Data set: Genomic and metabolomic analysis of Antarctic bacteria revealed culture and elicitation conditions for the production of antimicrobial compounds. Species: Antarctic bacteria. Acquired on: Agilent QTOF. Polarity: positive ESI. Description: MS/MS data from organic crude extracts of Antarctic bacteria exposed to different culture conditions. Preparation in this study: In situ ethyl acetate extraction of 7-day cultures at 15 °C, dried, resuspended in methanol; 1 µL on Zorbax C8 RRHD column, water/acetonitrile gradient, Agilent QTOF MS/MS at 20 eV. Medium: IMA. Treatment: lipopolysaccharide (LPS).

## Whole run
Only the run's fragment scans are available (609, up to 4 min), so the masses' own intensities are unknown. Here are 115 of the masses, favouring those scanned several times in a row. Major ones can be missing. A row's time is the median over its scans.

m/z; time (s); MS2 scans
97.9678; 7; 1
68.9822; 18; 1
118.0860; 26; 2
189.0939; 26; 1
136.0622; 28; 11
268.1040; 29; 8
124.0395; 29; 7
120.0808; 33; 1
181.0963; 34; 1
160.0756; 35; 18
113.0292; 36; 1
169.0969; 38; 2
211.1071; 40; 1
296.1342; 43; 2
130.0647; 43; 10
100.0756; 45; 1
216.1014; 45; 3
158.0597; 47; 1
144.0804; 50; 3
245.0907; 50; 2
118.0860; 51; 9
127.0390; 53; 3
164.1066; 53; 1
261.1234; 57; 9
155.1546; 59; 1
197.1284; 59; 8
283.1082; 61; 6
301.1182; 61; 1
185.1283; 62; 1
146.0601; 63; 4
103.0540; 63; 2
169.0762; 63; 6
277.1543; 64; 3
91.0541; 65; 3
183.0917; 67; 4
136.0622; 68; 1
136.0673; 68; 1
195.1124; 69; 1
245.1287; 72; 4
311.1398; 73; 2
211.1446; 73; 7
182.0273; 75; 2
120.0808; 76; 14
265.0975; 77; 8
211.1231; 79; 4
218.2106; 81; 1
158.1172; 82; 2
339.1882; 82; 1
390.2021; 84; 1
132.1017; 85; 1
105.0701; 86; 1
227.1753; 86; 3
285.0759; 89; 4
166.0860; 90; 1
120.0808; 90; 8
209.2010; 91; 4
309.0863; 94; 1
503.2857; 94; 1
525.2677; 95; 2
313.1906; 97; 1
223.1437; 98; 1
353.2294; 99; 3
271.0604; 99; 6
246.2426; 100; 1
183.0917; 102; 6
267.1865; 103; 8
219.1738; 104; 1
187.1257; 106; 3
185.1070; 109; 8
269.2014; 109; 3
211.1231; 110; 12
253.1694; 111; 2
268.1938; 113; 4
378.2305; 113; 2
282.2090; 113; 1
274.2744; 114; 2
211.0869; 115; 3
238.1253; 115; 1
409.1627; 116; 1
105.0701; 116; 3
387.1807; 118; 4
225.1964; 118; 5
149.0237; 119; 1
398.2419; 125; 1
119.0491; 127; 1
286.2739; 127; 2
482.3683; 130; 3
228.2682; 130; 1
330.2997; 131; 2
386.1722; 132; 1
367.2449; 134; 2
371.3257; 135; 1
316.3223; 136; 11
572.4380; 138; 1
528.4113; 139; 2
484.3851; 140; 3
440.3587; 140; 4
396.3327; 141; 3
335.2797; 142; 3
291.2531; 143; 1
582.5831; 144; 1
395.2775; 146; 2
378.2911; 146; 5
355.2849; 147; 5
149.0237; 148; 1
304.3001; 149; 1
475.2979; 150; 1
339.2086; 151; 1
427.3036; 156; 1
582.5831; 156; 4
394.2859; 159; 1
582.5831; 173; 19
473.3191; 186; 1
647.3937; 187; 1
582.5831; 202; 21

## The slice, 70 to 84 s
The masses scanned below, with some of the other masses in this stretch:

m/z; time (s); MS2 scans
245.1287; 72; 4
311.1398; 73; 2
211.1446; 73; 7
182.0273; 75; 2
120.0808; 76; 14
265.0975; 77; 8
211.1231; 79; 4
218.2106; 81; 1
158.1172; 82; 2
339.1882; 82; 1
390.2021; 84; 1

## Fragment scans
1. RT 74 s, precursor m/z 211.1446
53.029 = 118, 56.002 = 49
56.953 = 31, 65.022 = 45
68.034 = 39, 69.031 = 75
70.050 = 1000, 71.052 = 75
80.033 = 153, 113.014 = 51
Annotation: Ion formula probably C11H19N2O2+. A better scan would help confirm this. Much of the strong signal is not assigned to this ion.

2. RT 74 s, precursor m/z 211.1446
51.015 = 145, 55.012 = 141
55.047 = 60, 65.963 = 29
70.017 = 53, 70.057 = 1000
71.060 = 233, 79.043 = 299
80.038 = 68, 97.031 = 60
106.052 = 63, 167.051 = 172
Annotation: Ion formula probably C11H19N2O2+. A better scan would help confirm this. Much of the strong signal is not assigned to this ion.

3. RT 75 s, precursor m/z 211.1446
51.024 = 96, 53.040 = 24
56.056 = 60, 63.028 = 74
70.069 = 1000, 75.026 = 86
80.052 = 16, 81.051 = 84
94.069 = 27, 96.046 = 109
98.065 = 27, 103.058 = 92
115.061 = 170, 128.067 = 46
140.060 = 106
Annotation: The ion is C11H19N2O2+. A better scan would help confirm this. Much of the strong signal is not assigned to this ion.

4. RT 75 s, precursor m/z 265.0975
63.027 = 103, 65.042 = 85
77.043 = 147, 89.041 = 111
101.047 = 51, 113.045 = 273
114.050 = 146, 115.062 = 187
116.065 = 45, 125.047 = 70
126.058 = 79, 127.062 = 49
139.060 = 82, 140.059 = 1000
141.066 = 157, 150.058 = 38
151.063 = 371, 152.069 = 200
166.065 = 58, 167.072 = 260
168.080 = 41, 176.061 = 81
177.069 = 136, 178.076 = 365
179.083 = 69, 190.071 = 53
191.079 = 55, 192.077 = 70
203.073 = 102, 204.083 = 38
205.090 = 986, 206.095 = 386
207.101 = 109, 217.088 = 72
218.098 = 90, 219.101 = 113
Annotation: Ion C16H13N2O2+, likely [M+H]+ of C16H12N2O2; structure open. A better scan would help confirm this.
Peak assignments: 166.065: C12H8N+; 168.080: C12H10N+; 177.069: C14H9+
Structure candidates for C16H12N2O2 [M+H]+, most likely first: Perlolyrine, OCc1ccc(-c2nccc3c2[nH]c2ccccc23)o1 (0.17); other (0.83)

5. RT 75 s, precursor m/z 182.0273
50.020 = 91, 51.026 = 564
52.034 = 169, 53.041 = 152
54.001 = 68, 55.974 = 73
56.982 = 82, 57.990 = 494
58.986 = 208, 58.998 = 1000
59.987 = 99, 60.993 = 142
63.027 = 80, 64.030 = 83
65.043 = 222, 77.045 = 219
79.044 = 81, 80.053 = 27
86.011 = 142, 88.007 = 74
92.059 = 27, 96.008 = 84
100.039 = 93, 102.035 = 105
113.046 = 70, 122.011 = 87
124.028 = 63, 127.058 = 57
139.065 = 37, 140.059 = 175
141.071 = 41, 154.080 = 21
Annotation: Ion formula probably C8H8NO2S+. A better scan would help confirm this. Much of the strong signal is not assigned to this ion.

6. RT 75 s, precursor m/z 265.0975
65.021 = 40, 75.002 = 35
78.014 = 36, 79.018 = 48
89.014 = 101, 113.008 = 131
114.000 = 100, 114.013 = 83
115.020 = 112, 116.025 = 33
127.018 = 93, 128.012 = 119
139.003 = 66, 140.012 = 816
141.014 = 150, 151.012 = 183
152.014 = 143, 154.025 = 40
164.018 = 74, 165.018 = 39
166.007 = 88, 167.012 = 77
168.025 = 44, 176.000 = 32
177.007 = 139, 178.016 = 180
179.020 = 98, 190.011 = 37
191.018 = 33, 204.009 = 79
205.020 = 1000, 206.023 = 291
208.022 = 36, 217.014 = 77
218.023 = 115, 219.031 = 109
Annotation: Ion formula probably C16H13N2O2+. A better scan would help confirm this.

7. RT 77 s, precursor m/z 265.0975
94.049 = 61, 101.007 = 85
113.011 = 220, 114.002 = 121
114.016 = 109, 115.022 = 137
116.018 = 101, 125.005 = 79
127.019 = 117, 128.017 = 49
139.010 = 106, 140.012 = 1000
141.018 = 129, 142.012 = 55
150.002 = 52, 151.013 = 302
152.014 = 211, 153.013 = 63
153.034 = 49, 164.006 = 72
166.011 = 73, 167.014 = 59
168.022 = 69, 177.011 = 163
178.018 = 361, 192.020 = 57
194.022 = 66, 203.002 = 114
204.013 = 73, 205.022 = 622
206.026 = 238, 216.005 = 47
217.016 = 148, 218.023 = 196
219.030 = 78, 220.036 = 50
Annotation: Ion formula probably C16H13N2O2+. A better scan would help confirm this. Much of the strong signal is not assigned to this ion.

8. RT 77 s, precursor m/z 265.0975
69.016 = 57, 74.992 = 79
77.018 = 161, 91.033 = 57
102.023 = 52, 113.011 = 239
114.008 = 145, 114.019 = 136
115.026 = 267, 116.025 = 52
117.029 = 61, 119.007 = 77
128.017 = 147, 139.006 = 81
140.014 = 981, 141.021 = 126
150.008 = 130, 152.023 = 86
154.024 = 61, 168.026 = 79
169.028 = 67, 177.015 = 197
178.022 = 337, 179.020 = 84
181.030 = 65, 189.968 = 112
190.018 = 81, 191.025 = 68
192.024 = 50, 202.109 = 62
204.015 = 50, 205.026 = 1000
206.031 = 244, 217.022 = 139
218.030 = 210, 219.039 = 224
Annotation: Ion C16H13N2O2+, likely [M+H]+ of C16H12N2O2; structure open. A better scan would help confirm this.
Structure candidates for C16H12N2O2 [M+H]+, most likely first: Perlolyrine, OCc1ccc(-c2nccc3c2[nH]c2ccccc23)o1 (0.19); 2-(1H-indolizino[8,7-b]indol-2-yl)acetic acid, O=C(O)CC1=Cn2ccc3c4ccccc4nc-3c2C1 (0.06); [2-(9H-pyrido[3,4-b]indol-1-yl)furan-3-yl]methanol, OCc1ccoc1-c1nccc2c1[nH]c1ccccc12 (0.03); other (0.72)

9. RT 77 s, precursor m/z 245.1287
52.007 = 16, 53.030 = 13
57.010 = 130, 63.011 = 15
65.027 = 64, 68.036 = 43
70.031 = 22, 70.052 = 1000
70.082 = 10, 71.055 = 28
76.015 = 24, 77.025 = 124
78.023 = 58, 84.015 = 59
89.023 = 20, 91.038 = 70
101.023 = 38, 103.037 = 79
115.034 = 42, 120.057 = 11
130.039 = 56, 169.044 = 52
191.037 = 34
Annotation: Ion formula probably C14H17N2O2+. A better scan would help confirm this.

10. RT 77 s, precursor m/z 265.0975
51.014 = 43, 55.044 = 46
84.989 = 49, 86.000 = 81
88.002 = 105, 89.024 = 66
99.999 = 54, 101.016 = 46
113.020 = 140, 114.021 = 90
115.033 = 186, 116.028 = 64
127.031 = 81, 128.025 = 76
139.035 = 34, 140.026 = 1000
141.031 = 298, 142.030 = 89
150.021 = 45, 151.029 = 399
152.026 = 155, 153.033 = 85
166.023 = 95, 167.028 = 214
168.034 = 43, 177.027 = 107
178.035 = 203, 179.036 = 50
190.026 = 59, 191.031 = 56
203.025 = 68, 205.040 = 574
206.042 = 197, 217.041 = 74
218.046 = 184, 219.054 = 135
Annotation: Ion C16H13N2O2+, likely [M+H]+ of C16H12N2O2; structure open. A better scan would help confirm this.
Structure candidates for C16H12N2O2 [M+H]+, most likely first: Perlolyrine, OCc1ccc(-c2nccc3c2[nH]c2ccccc23)o1 (0.19); 2-(1H-indolizino[8,7-b]indol-2-yl)acetic acid, O=C(O)CC1=Cn2ccc3c4ccccc4nc-3c2C1 (0.06); [2-(9H-pyrido[3,4-b]indol-1-yl)furan-3-yl]methanol, OCc1ccoc1-c1nccc2c1[nH]c1ccccc12 (0.03); other (0.72)

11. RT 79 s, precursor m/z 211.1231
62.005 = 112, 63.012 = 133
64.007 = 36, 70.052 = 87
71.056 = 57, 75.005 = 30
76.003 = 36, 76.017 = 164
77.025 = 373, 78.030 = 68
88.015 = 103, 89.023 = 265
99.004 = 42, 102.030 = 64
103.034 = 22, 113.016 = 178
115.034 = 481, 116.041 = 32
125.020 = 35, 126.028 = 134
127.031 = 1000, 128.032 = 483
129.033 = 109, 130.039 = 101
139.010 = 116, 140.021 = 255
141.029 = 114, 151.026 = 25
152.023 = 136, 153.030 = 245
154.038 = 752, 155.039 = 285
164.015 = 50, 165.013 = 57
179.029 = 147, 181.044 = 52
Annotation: The ion is C14H15N2+. A better scan would help confirm this. Much of the strong signal is not assigned to this ion.

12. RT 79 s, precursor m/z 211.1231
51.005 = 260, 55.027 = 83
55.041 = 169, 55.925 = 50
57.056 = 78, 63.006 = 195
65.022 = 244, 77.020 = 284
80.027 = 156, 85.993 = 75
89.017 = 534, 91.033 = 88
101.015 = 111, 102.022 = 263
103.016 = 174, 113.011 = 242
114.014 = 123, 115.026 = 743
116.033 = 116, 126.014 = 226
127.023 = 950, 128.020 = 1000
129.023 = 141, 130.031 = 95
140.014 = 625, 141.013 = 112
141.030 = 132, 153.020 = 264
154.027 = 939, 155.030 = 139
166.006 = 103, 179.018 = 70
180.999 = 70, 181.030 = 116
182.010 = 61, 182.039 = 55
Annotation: The ion is C14H15N2+. A better scan would help confirm this. Much of the strong signal is not assigned to this ion.

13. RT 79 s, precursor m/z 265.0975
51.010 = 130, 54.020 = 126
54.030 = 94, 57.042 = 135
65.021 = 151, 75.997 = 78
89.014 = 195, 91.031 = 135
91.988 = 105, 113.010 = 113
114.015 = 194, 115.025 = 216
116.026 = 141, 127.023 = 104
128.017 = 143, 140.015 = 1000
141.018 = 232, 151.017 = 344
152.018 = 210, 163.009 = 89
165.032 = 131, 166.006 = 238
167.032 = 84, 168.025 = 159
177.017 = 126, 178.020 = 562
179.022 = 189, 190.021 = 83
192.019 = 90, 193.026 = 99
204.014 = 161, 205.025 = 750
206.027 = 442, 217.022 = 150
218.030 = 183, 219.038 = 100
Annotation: The ion is C16H13N2O2+. A better scan would help confirm this. Much of the strong signal is not assigned to this ion.

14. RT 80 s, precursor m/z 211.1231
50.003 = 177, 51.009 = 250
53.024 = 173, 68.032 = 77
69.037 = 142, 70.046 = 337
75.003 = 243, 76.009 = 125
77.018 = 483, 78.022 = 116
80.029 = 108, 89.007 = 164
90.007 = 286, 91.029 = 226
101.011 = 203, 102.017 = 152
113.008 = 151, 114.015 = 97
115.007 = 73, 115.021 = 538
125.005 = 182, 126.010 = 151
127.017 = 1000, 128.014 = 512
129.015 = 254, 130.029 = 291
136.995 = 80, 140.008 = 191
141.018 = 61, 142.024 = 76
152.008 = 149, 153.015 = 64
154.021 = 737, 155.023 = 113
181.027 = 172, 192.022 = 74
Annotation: The ion is C14H15N2+. A better scan would help confirm this. Much of the strong signal is not assigned to this ion.

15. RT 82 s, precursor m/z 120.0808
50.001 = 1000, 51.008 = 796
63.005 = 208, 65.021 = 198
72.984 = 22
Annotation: Ion formula probably C8H10N+. A better scan would help confirm this. Much of the strong signal is not assigned to this ion.

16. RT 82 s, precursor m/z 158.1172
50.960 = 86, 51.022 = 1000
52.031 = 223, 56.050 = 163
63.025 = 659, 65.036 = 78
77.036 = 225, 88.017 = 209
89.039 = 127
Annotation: Ion C8H16NO2+, likely [M+H]+ of C8H15NO2; structure open.
Peak assignments: 51.022: C4H3+; 56.050: C3H6N+

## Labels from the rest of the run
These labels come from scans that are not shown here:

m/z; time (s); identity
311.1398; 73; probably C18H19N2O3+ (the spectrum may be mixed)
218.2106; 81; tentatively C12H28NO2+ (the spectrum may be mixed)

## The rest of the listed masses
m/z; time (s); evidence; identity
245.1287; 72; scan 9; tentatively C14H17N2O2+
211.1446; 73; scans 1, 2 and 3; tentatively C11H19N2O2+ (the spectrum may be mixed)
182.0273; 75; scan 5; tentatively C8H8NO2S+ (the spectrum may be mixed)
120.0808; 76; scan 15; tentatively C8H10N+ (the spectrum may be mixed)
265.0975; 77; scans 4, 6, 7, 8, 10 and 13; probably C16H12N2O2 [M+H]+
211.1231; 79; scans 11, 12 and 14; probably C14H15N2+ (the spectrum may be mixed)
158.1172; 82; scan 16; probably C8H15NO2 [M+H]+
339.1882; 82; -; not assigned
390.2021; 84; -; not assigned